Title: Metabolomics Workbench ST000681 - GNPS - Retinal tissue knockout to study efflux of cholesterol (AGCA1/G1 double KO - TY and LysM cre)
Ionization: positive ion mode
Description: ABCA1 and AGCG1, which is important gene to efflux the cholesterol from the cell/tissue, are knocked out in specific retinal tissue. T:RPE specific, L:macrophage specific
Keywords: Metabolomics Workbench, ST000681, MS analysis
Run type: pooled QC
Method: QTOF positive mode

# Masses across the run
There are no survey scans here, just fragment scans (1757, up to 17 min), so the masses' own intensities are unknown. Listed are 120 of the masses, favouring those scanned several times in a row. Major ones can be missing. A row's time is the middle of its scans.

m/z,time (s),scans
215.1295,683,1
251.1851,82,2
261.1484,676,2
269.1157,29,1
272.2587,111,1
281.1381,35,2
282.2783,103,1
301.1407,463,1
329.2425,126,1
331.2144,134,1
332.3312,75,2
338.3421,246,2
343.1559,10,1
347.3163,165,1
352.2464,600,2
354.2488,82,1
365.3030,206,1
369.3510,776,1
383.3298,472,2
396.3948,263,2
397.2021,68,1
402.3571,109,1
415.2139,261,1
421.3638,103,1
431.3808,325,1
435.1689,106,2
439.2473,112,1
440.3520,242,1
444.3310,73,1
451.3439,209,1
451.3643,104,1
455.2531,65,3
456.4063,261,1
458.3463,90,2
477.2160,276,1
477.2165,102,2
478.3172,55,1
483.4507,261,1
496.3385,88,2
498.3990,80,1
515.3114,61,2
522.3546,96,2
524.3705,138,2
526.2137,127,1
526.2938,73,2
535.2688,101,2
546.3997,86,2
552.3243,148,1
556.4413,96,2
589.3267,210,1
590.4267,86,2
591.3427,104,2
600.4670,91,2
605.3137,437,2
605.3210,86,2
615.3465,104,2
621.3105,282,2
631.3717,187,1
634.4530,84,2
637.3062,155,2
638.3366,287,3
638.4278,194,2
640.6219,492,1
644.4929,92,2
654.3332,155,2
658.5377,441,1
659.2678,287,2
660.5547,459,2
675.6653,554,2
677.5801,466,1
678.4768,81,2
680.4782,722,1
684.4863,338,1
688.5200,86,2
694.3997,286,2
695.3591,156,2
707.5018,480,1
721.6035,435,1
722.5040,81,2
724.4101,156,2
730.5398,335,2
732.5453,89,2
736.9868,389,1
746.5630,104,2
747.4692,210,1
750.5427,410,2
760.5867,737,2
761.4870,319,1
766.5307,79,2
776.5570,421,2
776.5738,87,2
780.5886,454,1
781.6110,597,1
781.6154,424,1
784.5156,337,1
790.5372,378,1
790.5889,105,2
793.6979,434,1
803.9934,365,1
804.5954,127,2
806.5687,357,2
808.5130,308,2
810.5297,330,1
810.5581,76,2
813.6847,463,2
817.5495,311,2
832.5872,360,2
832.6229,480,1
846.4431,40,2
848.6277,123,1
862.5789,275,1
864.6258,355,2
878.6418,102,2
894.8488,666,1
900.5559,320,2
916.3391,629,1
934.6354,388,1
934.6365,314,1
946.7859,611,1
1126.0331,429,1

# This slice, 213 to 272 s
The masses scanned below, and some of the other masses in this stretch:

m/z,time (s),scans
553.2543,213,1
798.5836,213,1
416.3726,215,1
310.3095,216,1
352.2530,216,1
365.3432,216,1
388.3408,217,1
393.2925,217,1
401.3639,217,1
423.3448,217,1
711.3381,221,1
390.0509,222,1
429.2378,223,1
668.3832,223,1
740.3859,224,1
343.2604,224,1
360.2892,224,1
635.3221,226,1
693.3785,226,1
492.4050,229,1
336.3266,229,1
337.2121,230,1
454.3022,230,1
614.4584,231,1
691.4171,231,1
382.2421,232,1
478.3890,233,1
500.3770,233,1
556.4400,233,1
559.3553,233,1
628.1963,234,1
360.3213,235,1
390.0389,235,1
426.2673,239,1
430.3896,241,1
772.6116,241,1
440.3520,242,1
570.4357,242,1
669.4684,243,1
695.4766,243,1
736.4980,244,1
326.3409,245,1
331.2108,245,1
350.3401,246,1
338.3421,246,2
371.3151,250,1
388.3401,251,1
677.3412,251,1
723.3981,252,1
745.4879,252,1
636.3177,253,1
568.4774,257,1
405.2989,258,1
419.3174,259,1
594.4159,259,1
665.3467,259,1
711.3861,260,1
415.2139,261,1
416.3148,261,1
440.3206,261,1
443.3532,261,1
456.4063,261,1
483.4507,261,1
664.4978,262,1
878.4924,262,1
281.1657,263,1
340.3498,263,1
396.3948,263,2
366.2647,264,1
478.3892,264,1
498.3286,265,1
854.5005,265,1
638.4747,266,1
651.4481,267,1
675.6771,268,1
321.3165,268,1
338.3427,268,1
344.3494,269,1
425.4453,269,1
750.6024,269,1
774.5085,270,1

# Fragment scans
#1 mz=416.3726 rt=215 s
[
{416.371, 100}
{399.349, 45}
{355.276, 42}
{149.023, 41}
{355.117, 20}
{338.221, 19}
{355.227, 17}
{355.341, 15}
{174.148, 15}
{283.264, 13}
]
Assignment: Ion formula probably C24H50NO4+.

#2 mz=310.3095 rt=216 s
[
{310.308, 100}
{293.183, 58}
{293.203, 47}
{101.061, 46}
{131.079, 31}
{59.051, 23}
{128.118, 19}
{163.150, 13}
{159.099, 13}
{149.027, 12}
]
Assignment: Low-mass fragments fit 101.061 C5H9O2+.

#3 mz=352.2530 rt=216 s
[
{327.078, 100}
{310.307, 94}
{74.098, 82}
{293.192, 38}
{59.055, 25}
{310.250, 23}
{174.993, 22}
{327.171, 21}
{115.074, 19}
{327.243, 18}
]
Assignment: Not annotated.

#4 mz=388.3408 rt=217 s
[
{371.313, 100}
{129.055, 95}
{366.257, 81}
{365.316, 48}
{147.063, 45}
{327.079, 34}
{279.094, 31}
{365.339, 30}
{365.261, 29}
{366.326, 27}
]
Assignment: Ion formula probably C22H46NO4+. Much of the strong signal is not assigned to this ion.

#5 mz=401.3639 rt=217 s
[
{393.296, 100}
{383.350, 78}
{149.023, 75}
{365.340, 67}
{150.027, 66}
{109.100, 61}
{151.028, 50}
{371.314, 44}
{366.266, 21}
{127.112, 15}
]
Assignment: Ion C24H49O4+, likely [M+H]+ of C24H48O4; structure open.

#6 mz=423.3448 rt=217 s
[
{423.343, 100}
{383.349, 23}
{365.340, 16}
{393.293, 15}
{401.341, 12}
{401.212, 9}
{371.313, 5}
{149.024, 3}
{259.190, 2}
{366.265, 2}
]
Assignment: Appears at about the same time as scan 5, and together they fit one molecule, C24H48O4, as [M+H]+ there and [M+Na]+ here. So this ion is probably C24H48NaO4+.
Assigned peaks:
  423.343: precursor
  383.349: C24H47O3+ loss of HNaO
  371.313: C22H43O4+ loss of C2H5Na
  259.190: C14H27O4+ loss of C10H21Na

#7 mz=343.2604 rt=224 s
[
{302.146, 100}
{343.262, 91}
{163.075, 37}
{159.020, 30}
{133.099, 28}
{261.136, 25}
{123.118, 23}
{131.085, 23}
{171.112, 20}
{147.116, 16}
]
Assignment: Ion formula probably C23H35O2+. Another ion of the same compound would help confirm this.

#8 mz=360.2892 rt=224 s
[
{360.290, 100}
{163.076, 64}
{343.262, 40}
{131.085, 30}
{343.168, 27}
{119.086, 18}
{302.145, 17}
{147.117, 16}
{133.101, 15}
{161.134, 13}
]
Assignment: Ion formula C23H38NO2+; adduct and structure open. Confidence 0.97.
Assigned peaks:
  360.290: precursor
  343.262: C23H35O2+ loss of NH3
  163.076: C10H11O2+ loss of C13H27N
  147.117: C11H15+
  133.101: C10H13+
  131.085: C10H11+
  119.086: C9H11+

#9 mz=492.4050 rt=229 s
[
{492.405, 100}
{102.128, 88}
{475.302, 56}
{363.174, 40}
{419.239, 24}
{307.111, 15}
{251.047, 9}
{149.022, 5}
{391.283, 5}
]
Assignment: Ion formula probably C30H54NO4+. This spectrum alone may not be enough to confirm it.

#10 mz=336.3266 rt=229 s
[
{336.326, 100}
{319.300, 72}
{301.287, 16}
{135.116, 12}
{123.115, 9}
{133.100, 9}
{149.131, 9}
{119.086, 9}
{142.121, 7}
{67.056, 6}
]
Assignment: Ion formula probably C22H42NO+. Confidence 0.83.
Assigned peaks:
  336.326: precursor
  319.300: C22H39O+ loss of NH3
  301.287: C22H37+ loss of H2O + NH3
  149.131: C11H17+ loss of C11H25NO
  135.116: C10H15+
  133.100: C10H13+
  119.086: C9H11+

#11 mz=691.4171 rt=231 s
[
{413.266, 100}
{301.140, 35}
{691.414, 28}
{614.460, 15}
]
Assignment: Ion formula probably C40H60NaO8+. Confidence 0.72.
Assigned peaks:
  691.414: precursor
  301.140: C16H22NaO4+

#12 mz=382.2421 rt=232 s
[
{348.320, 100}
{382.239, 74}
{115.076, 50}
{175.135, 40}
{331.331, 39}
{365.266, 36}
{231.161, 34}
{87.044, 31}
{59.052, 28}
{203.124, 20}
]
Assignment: Low-mass fragments fit 87.044 C4H7O2+.

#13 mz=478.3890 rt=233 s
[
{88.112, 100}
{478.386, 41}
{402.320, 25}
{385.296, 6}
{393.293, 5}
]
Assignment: Ion formula probably C29H52NO4+. Confidence 0.51. Class: Steroids and steroid derivatives.
Assigned peaks:
  478.386: precursor
  88.112: C5H14N+

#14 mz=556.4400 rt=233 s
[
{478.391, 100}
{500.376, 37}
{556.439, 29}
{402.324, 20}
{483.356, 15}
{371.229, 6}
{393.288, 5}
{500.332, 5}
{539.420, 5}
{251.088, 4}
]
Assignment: Precursor loses C4H8 to 500.376, C6H6 to 478.391.

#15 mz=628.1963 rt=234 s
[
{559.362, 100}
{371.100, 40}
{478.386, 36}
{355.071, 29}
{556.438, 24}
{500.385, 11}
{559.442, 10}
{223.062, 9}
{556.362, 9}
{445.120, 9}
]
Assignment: Reads as siloxane background ion. A better scan would help confirm this. Confidence 0.93.

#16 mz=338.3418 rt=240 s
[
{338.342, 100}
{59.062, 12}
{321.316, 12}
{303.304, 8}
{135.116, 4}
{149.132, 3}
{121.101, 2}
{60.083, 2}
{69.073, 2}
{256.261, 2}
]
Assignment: Ion formula C22H44NO+; adduct and structure open. Confidence 0.99.
Assigned peaks:
  338.342: precursor
  321.316: C22H41O+ loss of NH3
  303.304: C22H39+ loss of H2O + NH3
  149.132: C11H17+
  135.116: C10H15+
  121.101: C9H13+

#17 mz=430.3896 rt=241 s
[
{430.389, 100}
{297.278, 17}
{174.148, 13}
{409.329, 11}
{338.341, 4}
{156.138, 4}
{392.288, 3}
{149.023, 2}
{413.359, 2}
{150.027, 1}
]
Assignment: Ion C25H52NO4+, likely [M+H]+ of C25H51NO4; structure open. Confidence 0.91. Class: Fatty Acyls.
Possible structures for C25H51NO4 [M+H]+ (probability):
  CCCCCCCCCCCCCCCC(=O)OC(C)CN(CC(C)O)CC(C)O (in silico) 17%
  not listed 83%
Assigned peaks:
  430.389: precursor
  338.341: C22H44NO+ loss of C3H8O3
  297.278: C19H37O2+ loss of C6H15NO2
  174.148: C9H20NO2+
  156.138: C9H18NO+

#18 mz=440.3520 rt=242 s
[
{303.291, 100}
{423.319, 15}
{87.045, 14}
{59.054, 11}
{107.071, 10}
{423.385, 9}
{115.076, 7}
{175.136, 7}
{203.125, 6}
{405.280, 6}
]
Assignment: Candidate ion formulas, none certain: C29H46NO2+ 0.31. Low-mass fragments fit 115.076 C6H11O2+, 87.045 C4H7O2+.

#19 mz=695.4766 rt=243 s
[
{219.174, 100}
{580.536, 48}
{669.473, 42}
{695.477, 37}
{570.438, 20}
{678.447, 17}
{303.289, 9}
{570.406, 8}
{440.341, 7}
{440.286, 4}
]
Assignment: Ion formula probably C40H63N4O6+. Confidence 0.67.
Assigned peaks:
  695.477: precursor
  678.447: C40H60N3O6+ loss of NH3
  669.473: C39H63N3O6+•
  570.406: C37H52N3O2+
  303.289: C18H39O3+
  219.174: C15H23O+

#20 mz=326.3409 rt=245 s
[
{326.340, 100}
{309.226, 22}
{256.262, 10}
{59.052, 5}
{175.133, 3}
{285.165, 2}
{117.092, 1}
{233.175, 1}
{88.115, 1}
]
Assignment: Ion C21H44NO+, likely [M+H]+ of C21H43NO; structure open.

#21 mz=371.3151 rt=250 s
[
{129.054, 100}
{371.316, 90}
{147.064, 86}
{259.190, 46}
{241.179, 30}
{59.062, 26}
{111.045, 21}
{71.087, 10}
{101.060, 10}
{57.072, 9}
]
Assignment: Level 3: C22H42O4 | [M+H]+ | Di(2-ethylhexyl) adipate or isomer | CCCCC(CC)COC(=O)CCCCC(=O)OCC(CC)CCCC. Compound class: Fatty Acyls.
Assigned peaks:
  371.316: precursor
  259.190: C14H27O4+ loss of C8H16
  241.179: C14H25O3+ loss of C8H18O
  147.064: C6H11O4+
  129.054: C6H9O3+
  111.045: C6H7O2+
  101.060: C5H9O2+

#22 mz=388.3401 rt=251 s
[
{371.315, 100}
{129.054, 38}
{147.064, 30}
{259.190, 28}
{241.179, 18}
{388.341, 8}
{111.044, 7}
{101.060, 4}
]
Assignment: Appears at about the same time as scan 21, and the two masses fit one molecule, C22H42O4, as [M+H]+ there and [M+NH4]+ here. [M+NH4]+ of C22H42O4; best candidate, uncertain: Di(2-ethylhexyl) adipate, CCCCC(CC)COC(=O)CCCCC(=O)OCC(CC)CCCC. Confidence 0.51. Class: Fatty Acyls.
Possible structures for C22H42O4 [M+NH4]+ (probability):
  Di(2-ethylhexyl) adipate, CCCCC(CC)COC(=O)CCCCC(=O)OCC(CC)CCCC 51%
  Dioctyl adipate, CCCCCCCCOC(=O)CCCCC(=O)OCCCCCCCC 7%
  not listed 42%
Assigned peaks:
  388.341: precursor
  371.315: C22H43O4+ loss of NH3
  259.190: C14H27O4+ loss of C8H19N
  147.064: C6H11O4+
  129.054: C6H9O3+
  111.044: C6H7O2+
  101.060: C5H9O2+

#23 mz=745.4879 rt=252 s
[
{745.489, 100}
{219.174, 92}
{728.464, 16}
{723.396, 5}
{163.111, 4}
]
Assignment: [M+NH4]+ of C44H61N3O6; best candidate, uncertain: CC(C)(C)c1cc(Cn2c(=O)n(Cc3cc(C(C)(C)C)c(O)c(C(C)(C)C)c3)c(=O)n(Cc3cc(C(C)(C)C)c(O)c(C(C)(C)C)c3)c2=O)ccc1O. Confidence 0.67. Class: Benzene and substituted derivatives.
Possible structures for C44H61N3O6 [M+NH4]+ (probability):
  CC(C)(C)c1cc(Cn2c(=O)n(Cc3cc(C(C)(C)C)c(O)c(C(C)(C)C)c3)c(=O)n(Cc3cc(C(C)(C)C)c(O)c(C(C)(C)C)c3)c2=O)ccc1O 67%
  not listed 33%
Assigned peaks:
  745.489: precursor
  728.464: C44H62N3O6+ loss of NH3
  219.174: C15H23O+
  163.111: C11H15O+

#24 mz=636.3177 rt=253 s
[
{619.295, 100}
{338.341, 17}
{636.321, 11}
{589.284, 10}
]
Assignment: Candidate ion formulas, none certain: C33H50NO9S+ 0.15.

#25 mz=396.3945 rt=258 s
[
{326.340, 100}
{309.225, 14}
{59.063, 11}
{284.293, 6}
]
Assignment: Candidate ion formulas, none certain: C24H50N3O+ 0.13.

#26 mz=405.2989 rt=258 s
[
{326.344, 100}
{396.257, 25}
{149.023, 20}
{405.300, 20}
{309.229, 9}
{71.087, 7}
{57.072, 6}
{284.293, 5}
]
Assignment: Ion formula probably C25H41O4+. A better scan would help confirm this. Much of the strong signal is not assigned to this ion.

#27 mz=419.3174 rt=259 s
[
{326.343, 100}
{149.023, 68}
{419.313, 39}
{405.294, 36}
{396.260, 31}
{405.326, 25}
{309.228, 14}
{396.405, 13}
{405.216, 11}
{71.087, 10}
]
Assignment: Ion formula C26H43O4+; adduct and structure open. A better scan would help confirm this. Much of the strong signal is not assigned to this ion.

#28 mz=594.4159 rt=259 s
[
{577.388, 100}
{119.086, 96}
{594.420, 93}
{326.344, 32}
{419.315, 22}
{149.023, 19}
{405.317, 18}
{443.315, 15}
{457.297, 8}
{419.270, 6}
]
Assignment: Precursor loses NH3 to 577.388. Low-mass fragments fit 119.086 C9H11+.

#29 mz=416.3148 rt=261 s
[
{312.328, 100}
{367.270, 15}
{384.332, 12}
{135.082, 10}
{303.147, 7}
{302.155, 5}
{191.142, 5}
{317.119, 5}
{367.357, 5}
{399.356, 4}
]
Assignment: Ion formula probably C26H42NO3+.

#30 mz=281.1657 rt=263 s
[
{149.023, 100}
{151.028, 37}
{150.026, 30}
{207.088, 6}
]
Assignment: Ion formula probably C16H23O4+. What was isolated is the M+2 isotope of that ion. Confidence 0.57.

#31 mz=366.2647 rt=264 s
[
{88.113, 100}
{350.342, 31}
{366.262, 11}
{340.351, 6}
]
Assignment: Ion formula probably C21H36NO4+. Confidence 0.54.
Possible structures for C21H32O4 [M+NH4]+ (probability):
  CC(=O)C1(O)CCC2C3CCC4CC(O)CCC4(C)C3C(=O)CC21C 11%
  not listed 89%
Assigned peaks:
  366.262: precursor
  88.113: C5H14N+

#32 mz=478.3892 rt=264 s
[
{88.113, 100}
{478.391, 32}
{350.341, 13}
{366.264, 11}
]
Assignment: Ion formula probably C29H52NO4+. Confidence 0.89.
Assigned peaks:
  478.391: precursor
  366.264: C21H36NO4+ loss of C8H16
  350.341: C23H44NO+ loss of C6H8O3
  88.113: C5H14N+

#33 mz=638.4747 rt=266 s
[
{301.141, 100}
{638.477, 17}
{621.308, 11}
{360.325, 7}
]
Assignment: Candidate ion formulas, none certain: C33H69NO8P+ 0.11.

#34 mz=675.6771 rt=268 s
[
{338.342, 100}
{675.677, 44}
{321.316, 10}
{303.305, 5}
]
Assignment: Ion formula C44H87N2O2+; adduct and structure open. Confidence 0.98. Class: Fatty Acyls.
Assigned peaks:
  675.677: precursor
  338.342: C22H44NO+
  321.316: C22H41O+
  303.305: C22H39+

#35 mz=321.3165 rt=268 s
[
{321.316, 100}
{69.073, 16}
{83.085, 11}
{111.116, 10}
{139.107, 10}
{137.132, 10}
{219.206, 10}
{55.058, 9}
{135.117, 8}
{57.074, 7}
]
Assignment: Low-mass fragments fit 135.117 C10H15+, 111.116 C8H15+, 83.085 C6H11+.

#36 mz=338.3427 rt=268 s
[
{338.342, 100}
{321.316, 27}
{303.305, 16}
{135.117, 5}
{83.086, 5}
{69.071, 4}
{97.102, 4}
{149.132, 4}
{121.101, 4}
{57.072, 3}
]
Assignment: Ion formula C22H44NO+; adduct and structure open. Confidence 1.00. Class: Fatty Acyls.
Assigned peaks:
  338.342: precursor
  321.316: C22H41O+ loss of NH3
  303.305: C22H39+ loss of H2O + NH3
  149.132: C11H17+
  135.117: C10H15+
  121.101: C9H13+
  97.102: C7H13+
  83.086: C6H11+

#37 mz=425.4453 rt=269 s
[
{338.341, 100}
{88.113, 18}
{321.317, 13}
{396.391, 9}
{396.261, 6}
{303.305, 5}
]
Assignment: Ion formula C27H57N2O+; adduct and structure open. Confidence 0.97.
Assigned peaks:
  338.341: C22H44NO+ loss of C5H13N
  88.113: C5H14N+

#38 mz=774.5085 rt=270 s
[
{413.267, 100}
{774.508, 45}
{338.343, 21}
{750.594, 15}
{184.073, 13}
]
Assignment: Probably PC 36:8, C44H72NO8P, as [M+H]+. Confidence 0.73.
Assigned peaks:
  774.508: precursor
  338.343: C22H44NO+
  184.073: C5H15NO4P+

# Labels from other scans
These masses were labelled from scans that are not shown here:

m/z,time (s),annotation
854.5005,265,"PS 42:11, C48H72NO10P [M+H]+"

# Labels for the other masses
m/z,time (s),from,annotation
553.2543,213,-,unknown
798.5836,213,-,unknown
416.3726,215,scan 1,tentatively C24H50NO4+
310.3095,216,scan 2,unknown
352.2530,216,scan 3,unknown
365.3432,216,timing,probably [M+H-2H2O]+ of the molecule that gives 401.3639 (C24H48O4)
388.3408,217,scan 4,tentatively C22H46NO4+ (the spectrum may be mixed)
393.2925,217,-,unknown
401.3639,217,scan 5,probably C24H48O4 [M+H]+
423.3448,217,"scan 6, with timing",probably [M+Na]+ of the molecule that gives 401.3639 (C24H48O4)
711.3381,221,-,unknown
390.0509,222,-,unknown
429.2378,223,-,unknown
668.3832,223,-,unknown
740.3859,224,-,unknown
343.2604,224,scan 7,tentatively C23H35O2+
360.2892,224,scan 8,C23H38NO2+
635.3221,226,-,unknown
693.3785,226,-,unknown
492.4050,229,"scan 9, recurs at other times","tentatively C30H54NO4+ (perhaps background, or a peak's tail)"
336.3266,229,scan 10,tentatively C22H42NO+
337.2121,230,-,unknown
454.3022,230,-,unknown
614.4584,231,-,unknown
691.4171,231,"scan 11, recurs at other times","tentatively C40H60NaO8+ (perhaps background, or a peak's tail)"
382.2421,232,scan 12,unknown
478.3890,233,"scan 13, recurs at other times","tentatively C29H52NO4+ (perhaps background, or a peak's tail)"
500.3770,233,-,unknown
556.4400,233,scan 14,unknown
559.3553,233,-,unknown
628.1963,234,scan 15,probably a siloxane background ion
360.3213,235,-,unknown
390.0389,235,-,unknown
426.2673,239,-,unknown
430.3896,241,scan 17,probably C25H51NO4 [M+H]+
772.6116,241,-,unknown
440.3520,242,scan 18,unknown
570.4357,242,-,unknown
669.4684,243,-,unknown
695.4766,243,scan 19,tentatively C40H63N4O6+
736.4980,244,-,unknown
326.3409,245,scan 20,probably C21H43NO [M+H]+
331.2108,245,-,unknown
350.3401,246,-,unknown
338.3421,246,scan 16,C22H44NO+
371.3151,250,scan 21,"tentatively Di(2-ethylhexyl) adipate or an isomer, C22H42O4 [M+H]+, usually a lab contaminant"
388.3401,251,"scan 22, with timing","probably [M+NH4]+ of the molecule that gives 371.3151 (tentatively Di(2-ethylhexyl) adipate or an isomer), usually a lab contaminant"
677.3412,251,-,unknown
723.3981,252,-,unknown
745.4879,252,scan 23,"tentatively CC(C)(C)c1cc(Cn2c(=O)n(Cc3cc(C(C)(C)C)c(O)c(C(C)(C)C)c3)c(=O)n(Cc3cc(C(C)(C)C)c(O)c(C(C)(C)C)c3)c2=O)ccc1O, C44H61N3O6 [M+NH4]+, usually a lab contaminant"
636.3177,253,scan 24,unknown
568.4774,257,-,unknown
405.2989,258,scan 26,tentatively C25H41O4+ (the spectrum may be mixed)
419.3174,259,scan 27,probably C26H43O4+ (the spectrum may be mixed)
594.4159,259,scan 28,unknown
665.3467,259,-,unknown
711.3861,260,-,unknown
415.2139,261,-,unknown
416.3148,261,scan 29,tentatively C26H42NO3+
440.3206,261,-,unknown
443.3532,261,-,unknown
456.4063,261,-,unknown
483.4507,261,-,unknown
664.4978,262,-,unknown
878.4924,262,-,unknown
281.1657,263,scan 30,perhaps an isotope peak of C16H23O4+
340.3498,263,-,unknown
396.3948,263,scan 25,unknown
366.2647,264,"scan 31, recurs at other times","tentatively C21H36NO4+ (perhaps background, or a peak's tail)"
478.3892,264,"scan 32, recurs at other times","tentatively C29H52NO4+ (perhaps background, or a peak's tail)"
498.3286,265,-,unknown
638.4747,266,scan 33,unknown
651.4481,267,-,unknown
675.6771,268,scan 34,C44H87N2O2+
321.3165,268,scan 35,unknown
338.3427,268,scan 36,C22H44NO+
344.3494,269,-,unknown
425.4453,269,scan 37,C27H57N2O+
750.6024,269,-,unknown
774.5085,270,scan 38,"likely PC 36:8, C44H72NO8P [M+H]+"

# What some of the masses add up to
- At 217 s, 3 masses probably come from one molecule, C24H48O4: 401.3639 [M+H]+, 423.3448 [M+Na]+ and 365.3432 [M+H-2H2O]+.
- At 250 s, 2 masses probably come from one molecule, tentatively Di(2-ethylhexyl) adipate or an isomer (C22H42O4), usually a lab contaminant: 371.3151 [M+H]+ and 388.3401 [M+NH4]+.